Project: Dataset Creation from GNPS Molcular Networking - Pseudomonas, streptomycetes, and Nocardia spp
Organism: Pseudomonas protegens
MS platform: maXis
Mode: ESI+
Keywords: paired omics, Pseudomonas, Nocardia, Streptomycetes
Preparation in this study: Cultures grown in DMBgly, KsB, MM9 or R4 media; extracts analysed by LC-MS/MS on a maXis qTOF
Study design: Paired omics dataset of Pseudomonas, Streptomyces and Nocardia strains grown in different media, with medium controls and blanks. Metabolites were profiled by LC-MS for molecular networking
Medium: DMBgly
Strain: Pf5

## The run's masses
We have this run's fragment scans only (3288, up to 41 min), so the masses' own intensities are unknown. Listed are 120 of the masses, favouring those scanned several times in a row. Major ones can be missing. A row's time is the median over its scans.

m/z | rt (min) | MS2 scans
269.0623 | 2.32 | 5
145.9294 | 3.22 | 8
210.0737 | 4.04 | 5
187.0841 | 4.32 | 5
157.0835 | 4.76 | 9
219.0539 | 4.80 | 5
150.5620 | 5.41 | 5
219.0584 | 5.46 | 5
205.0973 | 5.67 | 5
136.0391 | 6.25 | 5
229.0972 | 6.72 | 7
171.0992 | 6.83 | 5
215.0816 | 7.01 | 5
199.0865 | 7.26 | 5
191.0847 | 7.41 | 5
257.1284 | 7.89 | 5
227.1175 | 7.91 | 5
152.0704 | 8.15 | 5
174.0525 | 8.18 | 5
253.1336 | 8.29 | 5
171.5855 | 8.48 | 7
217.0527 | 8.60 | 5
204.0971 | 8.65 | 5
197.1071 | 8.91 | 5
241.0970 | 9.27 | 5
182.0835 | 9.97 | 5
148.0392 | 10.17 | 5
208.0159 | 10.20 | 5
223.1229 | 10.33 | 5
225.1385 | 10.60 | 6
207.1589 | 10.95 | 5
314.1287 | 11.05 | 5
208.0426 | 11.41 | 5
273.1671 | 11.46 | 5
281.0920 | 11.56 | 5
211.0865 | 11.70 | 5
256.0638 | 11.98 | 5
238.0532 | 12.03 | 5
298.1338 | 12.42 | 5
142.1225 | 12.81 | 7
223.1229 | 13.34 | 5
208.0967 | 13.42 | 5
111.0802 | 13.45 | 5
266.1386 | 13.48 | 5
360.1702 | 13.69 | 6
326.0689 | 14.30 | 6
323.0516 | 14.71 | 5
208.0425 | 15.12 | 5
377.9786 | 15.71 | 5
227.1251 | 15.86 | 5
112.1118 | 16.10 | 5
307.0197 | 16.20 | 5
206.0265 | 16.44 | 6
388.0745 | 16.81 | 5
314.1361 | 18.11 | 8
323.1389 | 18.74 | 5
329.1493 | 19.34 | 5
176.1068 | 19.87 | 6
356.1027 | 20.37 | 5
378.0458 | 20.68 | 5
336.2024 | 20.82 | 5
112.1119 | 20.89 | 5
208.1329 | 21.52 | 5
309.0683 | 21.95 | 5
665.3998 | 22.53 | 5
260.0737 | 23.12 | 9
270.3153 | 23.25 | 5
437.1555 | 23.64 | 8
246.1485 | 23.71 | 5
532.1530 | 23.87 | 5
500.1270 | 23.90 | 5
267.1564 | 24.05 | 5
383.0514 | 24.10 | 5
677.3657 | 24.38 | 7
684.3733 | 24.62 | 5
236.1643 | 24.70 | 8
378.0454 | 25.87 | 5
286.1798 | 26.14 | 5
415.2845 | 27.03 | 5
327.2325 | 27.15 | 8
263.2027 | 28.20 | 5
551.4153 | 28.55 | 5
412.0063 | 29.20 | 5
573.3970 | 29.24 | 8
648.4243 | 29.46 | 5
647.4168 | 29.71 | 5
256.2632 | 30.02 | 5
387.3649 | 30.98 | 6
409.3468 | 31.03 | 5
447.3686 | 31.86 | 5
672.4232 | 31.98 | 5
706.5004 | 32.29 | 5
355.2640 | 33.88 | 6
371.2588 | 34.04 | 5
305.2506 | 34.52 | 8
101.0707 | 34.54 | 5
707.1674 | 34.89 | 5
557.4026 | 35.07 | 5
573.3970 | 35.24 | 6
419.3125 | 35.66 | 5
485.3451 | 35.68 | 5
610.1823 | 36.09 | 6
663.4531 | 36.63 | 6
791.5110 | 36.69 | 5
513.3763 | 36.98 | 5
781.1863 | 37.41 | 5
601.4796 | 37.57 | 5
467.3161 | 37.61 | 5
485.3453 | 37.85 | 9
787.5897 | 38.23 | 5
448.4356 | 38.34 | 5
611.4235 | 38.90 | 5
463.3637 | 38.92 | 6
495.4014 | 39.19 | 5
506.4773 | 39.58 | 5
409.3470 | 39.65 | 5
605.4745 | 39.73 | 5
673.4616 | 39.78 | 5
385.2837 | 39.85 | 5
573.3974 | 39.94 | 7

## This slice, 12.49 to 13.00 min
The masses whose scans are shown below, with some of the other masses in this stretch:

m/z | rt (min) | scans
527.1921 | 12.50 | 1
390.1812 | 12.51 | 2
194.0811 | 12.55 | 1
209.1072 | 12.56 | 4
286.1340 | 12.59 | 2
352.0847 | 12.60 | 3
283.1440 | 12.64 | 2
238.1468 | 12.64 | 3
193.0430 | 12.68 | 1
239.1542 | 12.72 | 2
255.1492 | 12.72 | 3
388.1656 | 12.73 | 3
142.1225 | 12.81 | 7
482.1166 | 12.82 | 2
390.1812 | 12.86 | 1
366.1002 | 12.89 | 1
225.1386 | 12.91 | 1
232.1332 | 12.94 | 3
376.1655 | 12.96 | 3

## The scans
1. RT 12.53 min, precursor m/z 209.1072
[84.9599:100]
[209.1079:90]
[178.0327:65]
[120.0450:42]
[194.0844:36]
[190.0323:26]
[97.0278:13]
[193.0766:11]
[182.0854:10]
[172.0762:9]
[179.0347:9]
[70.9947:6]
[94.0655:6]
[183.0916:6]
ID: Best ion formula, uncertain: C14H13N2+. Another ion of the same compound would help confirm this. Some main peaks are unassigned, so the spectrum may be mixed.

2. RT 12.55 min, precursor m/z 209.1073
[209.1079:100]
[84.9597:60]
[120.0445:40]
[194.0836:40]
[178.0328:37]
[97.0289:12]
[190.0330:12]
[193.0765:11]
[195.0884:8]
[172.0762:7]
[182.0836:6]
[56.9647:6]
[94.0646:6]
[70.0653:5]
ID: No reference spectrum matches. No confident formula. Fragments with one fitting formula: 70.0653 C4H8N+.

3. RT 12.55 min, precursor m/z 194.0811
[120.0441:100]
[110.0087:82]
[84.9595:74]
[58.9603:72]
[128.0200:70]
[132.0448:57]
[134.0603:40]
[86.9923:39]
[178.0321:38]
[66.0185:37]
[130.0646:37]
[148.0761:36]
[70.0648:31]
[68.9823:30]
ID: Likely formula C10H11NO3 ([M+H]+, ion C10H12NO3+). Some main peaks are unassigned, so the spectrum may be mixed.

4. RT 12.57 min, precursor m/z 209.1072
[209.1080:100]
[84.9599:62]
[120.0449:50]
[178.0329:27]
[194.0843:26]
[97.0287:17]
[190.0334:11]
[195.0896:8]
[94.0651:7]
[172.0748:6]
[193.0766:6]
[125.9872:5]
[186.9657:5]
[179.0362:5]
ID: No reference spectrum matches. No confident formula.

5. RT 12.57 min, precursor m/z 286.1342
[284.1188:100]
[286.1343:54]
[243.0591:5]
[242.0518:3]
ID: Likely formula C19H15N3 ([M+H]+, ion C19H16N3+).

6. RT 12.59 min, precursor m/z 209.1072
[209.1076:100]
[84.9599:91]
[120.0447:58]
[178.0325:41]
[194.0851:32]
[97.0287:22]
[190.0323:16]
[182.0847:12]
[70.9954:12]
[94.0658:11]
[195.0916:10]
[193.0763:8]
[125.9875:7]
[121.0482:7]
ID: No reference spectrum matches. No confident formula. Fragments with one fitting formula: 94.0658 C6H8N+.

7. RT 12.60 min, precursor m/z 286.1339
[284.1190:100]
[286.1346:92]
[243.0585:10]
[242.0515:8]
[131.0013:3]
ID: Likely formula C19H15N3 ([M+H]+, ion C19H16N3+).

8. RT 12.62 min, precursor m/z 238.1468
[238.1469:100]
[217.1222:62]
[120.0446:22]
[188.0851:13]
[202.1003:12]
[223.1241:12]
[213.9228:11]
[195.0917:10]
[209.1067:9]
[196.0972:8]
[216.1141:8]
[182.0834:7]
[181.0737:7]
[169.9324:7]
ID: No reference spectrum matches. No confident formula.

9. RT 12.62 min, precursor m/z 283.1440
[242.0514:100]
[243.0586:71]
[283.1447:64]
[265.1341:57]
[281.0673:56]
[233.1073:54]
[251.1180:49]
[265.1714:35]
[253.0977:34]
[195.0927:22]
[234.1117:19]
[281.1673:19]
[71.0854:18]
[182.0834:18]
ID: Best ion formula, uncertain: C17H19N2O2+.

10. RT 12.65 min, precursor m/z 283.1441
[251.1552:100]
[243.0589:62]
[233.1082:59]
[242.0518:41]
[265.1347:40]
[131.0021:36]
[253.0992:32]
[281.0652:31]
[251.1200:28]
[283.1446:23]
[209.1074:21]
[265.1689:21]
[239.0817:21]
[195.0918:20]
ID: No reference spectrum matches. No confident formula. Precursor loses H2O to 265.1347, CH4O to 251.1200.

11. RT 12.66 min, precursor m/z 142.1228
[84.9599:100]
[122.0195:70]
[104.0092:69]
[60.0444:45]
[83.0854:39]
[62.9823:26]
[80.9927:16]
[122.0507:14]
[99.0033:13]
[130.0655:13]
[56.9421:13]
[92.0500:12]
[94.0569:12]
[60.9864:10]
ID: Likely formula C8H15NO ([M+H]+, ion C8H16NO+). Some main peaks are unassigned, so the spectrum may be mixed.

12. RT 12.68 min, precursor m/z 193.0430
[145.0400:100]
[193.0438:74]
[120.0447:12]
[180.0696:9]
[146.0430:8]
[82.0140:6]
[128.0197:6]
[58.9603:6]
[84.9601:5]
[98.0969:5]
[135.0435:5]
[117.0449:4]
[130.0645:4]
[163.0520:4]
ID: Best ion formula, uncertain: C9H9N2OS+.
Peak assignments:
- 117.0449: C7H5N2+
- 120.0447: C7H6NO+
- 130.0645: C9H8N+
- 145.0400: C8H5N2O+
- 193.0438: precursor

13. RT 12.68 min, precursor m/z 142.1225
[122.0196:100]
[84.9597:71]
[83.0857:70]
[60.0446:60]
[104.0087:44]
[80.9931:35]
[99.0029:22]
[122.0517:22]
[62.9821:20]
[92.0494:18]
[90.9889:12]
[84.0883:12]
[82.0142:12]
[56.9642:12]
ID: Likely formula C8H15NO ([M+H]+, ion C8H16NO+). Some main peaks are unassigned, so the spectrum may be mixed.

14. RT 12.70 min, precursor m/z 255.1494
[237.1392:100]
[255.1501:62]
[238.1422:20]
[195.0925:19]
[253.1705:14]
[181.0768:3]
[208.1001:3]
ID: Likely formula C16H18N2O ([M+H]+, ion C16H19N2O+).
Peak assignments:
- 195.0925: C13H11N2+
- 237.1392: C16H17N2+
- 255.1501: precursor

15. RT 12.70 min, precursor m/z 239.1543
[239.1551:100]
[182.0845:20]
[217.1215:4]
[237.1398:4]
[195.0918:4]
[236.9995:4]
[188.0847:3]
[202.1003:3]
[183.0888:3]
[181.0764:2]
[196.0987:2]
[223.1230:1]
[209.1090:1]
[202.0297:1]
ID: Ion formula C16H19N2+; adduct and structure open. A better scan would help confirm this.
Peak assignments:
- 181.0764: C12H9N2+
- 182.0845: C12H10N2+•
- 195.0918: C13H11N2+
- 223.1230: C15H15N2+
- 239.1551: precursor

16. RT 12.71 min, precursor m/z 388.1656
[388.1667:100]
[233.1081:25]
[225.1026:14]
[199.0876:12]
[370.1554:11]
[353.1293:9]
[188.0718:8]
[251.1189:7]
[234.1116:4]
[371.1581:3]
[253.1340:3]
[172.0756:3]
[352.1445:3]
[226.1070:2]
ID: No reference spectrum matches. Ranked ion formulas (unconfirmed): C20H23FN3O4+ 0.66; C23H22N3O3+ 0.33. The first would be C20H22FN3O4 as [M+H]+. Assuming C20H23FN3O4+: fragments: 370.1554 C20H21FN3O3+, 353.1293 C20H18FN2O3+, 253.1340 C16H17N2O+, 225.1026 C14H13N2O+, 172.0756 C11H10NO+. Precursor loses H2O to 370.1554, H2O + NH3 to 353.1293.

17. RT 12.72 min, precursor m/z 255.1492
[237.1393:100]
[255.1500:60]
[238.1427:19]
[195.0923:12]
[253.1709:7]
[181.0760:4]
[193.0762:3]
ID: Likely formula C16H18N2O ([M+H]+, ion C16H19N2O+).
Peak assignments:
- 195.0923: C13H11N2+
- 237.1393: C16H17N2+
- 255.1500: precursor

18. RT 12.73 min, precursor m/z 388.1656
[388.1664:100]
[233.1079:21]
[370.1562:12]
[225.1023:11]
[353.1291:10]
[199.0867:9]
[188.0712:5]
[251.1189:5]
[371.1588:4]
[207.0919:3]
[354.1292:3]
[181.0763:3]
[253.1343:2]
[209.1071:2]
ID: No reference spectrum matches. Ranked ion formulas (unconfirmed): C20H23FN3O4+ 0.67; C23H22N3O3+ 0.31. The first would be C20H22FN3O4 as [M+H]+. Assuming C20H23FN3O4+: fragments: 370.1562 C20H21FN3O3+, 353.1291 C20H18FN2O3+, 225.1023 C14H13N2O+, 209.1071 C14H13N2+, 207.0919 C14H11N2+, 199.0867 C12H11N2O+, 181.0763 C12H9N2+. Precursor loses H2O to 370.1562, H2O + NH3 to 353.1291.

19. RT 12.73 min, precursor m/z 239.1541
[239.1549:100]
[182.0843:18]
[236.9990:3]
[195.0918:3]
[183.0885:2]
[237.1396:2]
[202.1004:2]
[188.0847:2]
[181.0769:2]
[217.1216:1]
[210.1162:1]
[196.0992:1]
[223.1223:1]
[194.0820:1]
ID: Ion formula C16H19N2+; adduct and structure open.
Peak assignments:
- 181.0769: C12H9N2+
- 182.0843: C12H10N2+•
- 195.0918: C13H11N2+
- 223.1223: C15H15N2+
- 239.1549: precursor

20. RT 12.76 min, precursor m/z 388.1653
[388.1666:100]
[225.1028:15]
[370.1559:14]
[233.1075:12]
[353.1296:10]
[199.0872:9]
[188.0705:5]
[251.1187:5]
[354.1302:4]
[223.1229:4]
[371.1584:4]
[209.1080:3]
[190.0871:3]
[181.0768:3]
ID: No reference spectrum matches. Ranked ion formulas (unconfirmed): C23H22N3O3+ 0.64. The first would be C23H21N3O3 as [M+H]+. Assuming C23H22N3O3+: assigned ions: 370.1559 C23H20N3O2+, 353.1296 C23H17N2O2+, 251.1187 C16H15N2O+, 233.1075 C16H13N2+, 225.1028 C14H13N2O+, 223.1229 C15H15N2+, 209.1080 C14H13N2+, 199.0872 C12H11N2O+, 190.0871 C11H12NO2+, 188.0705 C11H10NO2+, 181.0768 C12H9N2+. Precursor loses H2O to 370.1559, H2O + NH3 to 353.1296.

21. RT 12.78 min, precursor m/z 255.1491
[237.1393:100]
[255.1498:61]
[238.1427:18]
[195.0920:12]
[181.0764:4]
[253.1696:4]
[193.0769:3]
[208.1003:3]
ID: Likely formula C16H18N2O ([M+H]+, ion C16H19N2O+).
Peak assignments:
- 181.0764: C12H9N2+
- 195.0920: C13H11N2+
- 237.1393: C16H17N2+
- 255.1498: precursor

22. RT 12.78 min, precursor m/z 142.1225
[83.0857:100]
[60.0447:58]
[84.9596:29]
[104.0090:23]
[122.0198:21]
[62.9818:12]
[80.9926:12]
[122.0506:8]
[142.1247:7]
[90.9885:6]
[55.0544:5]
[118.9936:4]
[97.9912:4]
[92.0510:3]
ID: Likely formula C8H15NO ([M+H]+, ion C8H16NO+).
Structure candidates for C8H15NO [M+H]+, most likely first:
- 0.26 N-Cyclohexylacetamide, CC(=O)NC1CCCCC1
- 0.74 something else
Peak assignments:
- 55.0544: C4H7+
- 60.0447: C2H6NO+
- 83.0857: C6H11+

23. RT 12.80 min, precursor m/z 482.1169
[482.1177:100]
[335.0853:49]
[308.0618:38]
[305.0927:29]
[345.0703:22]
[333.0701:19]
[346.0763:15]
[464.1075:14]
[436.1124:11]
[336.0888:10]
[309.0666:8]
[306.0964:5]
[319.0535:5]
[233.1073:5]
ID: Likely formula C27H19N3O4S ([M+H]+, ion C27H20N3O4S+).
Peak assignments:
- 233.1073: C16H13N2+
- 305.0927: C18H13N2O3+
- 333.0701: C19H13N2O2S+
- 335.0853: C19H15N2O2S+
- 345.0703: C20H13N2O2S+
- 346.0763: C20H14N2O2S+•
- 436.1124: C26H18N3O2S+
- 464.1075: C27H18N3O3S+
- 482.1177: precursor

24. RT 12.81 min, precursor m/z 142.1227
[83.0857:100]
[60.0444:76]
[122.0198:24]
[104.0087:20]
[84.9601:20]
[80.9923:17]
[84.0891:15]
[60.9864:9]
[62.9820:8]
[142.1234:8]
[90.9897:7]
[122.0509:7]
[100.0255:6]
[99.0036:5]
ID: Likely formula C8H15NO ([M+H]+, ion C8H16NO+).
Structure candidates for C8H15NO [M+H]+, most likely first:
- 0.26 N-Cyclohexylacetamide, CC(=O)NC1CCCCC1
- 0.74 something else
Peak assignments:
- 60.0444: C2H6NO+
- 83.0857: C6H11+
- 142.1234: precursor

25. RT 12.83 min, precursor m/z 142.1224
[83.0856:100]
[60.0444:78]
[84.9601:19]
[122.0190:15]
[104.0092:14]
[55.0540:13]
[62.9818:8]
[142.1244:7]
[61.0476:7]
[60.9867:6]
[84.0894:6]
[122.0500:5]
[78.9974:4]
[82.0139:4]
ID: Likely formula C8H15NO ([M+H]+, ion C8H16NO+).
Structure candidates for C8H15NO [M+H]+, most likely first:
- 0.26 N-Cyclohexylacetamide, CC(=O)NC1CCCCC1
- 0.74 something else
Peak assignments:
- 55.0540: C4H7+
- 60.0444: C2H6NO+
- 83.0856: C6H11+
- 142.1244: precursor

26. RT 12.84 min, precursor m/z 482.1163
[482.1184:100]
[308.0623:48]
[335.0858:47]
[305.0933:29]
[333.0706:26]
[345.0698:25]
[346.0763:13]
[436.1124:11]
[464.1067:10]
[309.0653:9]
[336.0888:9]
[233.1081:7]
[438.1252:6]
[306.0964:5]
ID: Likely formula C27H19N3O4S ([M+H]+, ion C27H20N3O4S+).
Peak assignments:
- 233.1081: C16H13N2+
- 305.0933: C18H13N2O3+
- 333.0706: C19H13N2O2S+
- 335.0858: C19H15N2O2S+
- 345.0698: C20H13N2O2S+
- 346.0763: C20H14N2O2S+•
- 436.1124: C26H18N3O2S+
- 464.1067: C27H18N3O3S+
- 482.1184: precursor

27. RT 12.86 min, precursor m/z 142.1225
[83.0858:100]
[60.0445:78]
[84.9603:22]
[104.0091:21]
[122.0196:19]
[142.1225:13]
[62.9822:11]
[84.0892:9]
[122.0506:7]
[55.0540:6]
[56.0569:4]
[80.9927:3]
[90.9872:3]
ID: Likely formula C8H15NO ([M+H]+, ion C8H16NO+).
Structure candidates for C8H15NO [M+H]+, most likely first:
- 0.26 N-Cyclohexylacetamide, CC(=O)NC1CCCCC1
- 0.74 something else
Peak assignments:
- 55.0540: C4H7+
- 60.0445: C2H6NO+
- 83.0858: C6H11+
- 142.1225: precursor

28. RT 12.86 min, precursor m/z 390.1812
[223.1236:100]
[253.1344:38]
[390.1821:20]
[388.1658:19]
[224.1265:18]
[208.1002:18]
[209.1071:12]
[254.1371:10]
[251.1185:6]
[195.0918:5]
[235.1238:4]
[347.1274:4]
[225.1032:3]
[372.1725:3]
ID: Best ion formula, uncertain: C23H24N3O3+.
Peak assignments:
- 195.0918: C13H11N2+
- 208.1002: C14H12N2+•
- 209.1071: C14H13N2+
- 223.1236: C15H15N2+
- 235.1238: C16H15N2+
- 251.1185: C16H15N2O+
- 253.1344: C16H17N2O+
- 390.1821: precursor

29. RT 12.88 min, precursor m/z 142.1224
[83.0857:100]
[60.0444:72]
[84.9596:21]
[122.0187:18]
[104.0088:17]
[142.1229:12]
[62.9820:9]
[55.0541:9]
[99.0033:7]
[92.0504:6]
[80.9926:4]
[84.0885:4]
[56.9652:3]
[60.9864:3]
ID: Likely formula C8H15NO ([M+H]+, ion C8H16NO+).
Structure candidates for C8H15NO [M+H]+, most likely first:
- 0.26 N-Cyclohexylacetamide, CC(=O)NC1CCCCC1
- 0.74 something else
Peak assignments:
- 55.0541: C4H7+
- 60.0444: C2H6NO+
- 83.0857: C6H11+
- 142.1229: precursor

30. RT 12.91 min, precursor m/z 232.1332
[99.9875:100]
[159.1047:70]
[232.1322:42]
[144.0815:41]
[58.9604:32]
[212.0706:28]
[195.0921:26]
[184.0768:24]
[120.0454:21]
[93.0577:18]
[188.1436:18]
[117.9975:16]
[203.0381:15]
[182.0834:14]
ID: Best ion formula, uncertain: C14H18NO2+.

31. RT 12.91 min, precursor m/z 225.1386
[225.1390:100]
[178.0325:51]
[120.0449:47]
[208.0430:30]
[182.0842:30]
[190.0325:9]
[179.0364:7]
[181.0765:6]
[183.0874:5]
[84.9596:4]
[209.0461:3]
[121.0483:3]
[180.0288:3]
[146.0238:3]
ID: Best ion formula, uncertain: C15H17N2+. A better scan would help confirm this.

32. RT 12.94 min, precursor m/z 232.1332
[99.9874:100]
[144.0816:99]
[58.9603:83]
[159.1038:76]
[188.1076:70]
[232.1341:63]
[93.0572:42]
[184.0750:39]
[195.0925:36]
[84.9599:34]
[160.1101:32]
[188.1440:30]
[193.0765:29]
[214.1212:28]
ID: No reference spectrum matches. No confident formula. Precursor loses CO2 to 188.1440. Fragments with one fitting formula: 144.0816 C10H10N+.

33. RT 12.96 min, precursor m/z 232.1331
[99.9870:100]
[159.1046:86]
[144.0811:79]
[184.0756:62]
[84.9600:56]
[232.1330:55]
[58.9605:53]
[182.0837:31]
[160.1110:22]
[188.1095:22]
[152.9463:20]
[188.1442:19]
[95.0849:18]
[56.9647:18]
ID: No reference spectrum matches. No confident formula. Precursor loses CO2 to 188.1442. Fragments with one fitting formula: 144.0811 C10H10N+.

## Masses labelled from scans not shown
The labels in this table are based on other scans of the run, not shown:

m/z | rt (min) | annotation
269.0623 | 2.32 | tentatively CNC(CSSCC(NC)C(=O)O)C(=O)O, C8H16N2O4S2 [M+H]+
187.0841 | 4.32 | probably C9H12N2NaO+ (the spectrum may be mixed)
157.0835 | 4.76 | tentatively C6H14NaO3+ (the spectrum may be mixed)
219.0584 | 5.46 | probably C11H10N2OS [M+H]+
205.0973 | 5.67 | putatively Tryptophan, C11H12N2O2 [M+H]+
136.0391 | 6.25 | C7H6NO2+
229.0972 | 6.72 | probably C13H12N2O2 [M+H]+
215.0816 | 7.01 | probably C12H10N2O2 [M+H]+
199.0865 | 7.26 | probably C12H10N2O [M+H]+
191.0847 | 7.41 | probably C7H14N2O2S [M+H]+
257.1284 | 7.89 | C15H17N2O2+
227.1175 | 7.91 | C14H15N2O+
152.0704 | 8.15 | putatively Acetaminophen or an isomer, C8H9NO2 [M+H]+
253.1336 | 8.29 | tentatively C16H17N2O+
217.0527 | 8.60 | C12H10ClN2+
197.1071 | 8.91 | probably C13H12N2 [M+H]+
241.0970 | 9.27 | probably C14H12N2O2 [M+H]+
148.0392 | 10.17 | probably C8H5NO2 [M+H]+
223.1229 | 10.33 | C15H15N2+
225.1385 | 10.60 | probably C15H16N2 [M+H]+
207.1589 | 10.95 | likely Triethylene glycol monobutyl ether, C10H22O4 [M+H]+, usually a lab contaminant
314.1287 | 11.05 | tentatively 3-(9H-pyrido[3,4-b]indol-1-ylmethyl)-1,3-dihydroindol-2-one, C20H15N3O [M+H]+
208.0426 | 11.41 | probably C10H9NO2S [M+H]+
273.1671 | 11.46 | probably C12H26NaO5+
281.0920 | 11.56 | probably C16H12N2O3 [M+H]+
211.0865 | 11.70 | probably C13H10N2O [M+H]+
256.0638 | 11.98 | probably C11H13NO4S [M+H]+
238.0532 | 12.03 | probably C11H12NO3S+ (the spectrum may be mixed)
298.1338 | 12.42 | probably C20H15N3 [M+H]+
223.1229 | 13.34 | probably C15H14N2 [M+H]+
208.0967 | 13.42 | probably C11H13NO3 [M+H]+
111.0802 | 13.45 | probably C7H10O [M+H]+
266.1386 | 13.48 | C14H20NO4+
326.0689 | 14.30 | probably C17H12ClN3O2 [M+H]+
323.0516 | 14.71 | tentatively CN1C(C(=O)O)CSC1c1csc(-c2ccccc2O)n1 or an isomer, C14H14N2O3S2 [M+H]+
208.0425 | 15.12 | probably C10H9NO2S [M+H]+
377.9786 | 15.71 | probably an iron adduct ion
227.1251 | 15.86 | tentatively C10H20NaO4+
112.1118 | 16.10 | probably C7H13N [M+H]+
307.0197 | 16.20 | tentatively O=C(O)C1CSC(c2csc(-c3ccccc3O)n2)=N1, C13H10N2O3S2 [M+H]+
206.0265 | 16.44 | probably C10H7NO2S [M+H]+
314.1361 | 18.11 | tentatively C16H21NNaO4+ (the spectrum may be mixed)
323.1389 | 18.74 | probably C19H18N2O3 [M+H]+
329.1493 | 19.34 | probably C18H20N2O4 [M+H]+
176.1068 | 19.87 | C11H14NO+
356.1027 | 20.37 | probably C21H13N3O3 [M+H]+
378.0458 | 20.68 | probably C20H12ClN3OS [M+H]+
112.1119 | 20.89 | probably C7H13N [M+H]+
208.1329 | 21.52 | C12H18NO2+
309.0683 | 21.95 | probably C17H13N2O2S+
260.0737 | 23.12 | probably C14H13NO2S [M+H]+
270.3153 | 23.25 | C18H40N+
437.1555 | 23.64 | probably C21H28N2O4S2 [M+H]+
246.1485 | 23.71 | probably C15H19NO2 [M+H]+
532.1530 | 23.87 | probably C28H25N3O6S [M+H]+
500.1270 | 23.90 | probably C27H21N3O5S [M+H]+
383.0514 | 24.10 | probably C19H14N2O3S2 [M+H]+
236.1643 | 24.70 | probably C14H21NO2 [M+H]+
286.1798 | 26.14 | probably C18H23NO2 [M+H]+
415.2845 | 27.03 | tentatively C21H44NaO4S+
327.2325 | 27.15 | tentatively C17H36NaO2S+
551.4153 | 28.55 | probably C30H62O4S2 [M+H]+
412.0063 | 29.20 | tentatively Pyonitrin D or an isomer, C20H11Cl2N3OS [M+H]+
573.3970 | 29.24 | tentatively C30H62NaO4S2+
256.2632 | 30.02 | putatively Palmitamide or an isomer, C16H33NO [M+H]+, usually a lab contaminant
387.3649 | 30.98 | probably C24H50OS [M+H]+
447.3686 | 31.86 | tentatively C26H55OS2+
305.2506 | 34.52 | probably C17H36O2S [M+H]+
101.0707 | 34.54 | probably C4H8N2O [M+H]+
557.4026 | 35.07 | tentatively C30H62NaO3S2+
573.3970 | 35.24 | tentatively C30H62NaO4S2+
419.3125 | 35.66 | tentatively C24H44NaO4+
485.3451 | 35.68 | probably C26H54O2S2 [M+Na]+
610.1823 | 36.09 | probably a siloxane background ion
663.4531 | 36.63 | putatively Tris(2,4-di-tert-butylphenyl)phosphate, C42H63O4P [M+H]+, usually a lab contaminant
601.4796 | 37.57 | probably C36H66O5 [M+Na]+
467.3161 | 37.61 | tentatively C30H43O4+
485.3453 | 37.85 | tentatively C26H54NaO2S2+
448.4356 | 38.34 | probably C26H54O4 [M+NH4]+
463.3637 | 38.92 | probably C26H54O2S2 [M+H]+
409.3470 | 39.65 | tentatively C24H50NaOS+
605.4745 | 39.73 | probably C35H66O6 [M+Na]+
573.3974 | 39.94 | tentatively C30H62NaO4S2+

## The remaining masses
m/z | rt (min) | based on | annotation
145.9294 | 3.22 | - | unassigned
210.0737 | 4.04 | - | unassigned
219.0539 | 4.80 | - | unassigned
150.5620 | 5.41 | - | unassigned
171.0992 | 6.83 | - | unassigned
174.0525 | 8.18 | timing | probably [M+Na]+ of the molecule that gives 152.0704 (putatively Acetaminophen or an isomer)
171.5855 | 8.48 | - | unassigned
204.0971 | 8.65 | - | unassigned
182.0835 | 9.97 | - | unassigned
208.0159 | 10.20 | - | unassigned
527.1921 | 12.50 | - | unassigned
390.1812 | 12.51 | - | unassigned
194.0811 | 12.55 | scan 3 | probably C10H11NO3 [M+H]+ (the spectrum may be mixed)
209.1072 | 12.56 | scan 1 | tentatively C14H13N2+ (the spectrum may be mixed)
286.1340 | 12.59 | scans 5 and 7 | probably C19H15N3 [M+H]+
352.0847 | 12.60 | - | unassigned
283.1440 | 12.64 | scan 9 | tentatively C17H19N2O2+
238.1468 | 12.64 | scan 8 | unassigned
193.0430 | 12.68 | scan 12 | tentatively C9H9N2OS+
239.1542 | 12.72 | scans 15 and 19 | probably C16H19N2+
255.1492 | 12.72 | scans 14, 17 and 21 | probably C16H18N2O [M+H]+
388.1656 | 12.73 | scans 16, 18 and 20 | unassigned
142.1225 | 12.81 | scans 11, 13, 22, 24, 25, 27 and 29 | probably C8H15NO [M+H]+ (the spectrum may be mixed)
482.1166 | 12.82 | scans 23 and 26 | probably C27H19N3O4S [M+H]+
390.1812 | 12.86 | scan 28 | tentatively C23H24N3O3+
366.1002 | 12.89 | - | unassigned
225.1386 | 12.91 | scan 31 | tentatively C15H17N2+
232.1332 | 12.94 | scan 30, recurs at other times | tentatively C14H18NO2+ (perhaps background, or a peak's tail)
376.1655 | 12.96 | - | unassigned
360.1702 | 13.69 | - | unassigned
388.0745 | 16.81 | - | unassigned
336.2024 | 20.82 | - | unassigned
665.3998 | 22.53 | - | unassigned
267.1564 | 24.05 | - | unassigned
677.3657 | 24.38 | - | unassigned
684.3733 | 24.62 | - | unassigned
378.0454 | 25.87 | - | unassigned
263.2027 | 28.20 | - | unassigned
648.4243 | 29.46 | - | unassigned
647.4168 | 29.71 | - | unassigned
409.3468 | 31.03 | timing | probably [M+Na]+ of the molecule that gives 387.3649 (C24H50OS)
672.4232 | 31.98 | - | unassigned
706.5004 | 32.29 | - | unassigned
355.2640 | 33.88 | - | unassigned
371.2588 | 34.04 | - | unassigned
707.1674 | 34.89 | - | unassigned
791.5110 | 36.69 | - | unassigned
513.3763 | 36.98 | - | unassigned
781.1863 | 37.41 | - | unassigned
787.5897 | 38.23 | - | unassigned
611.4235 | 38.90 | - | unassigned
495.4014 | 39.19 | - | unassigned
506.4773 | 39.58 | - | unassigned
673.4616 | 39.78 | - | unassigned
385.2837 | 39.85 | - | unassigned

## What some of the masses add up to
- At 8.15 min, 2 masses probably come from one molecule, putatively Acetaminophen or an isomer (C8H9NO2): 152.0704 [M+H]+ and 174.0525 [M+Na]+.
- At 30.98 min, 2 masses probably come from one molecule, C24H50OS: 387.3649 [M+H]+ and 409.3468 [M+Na]+.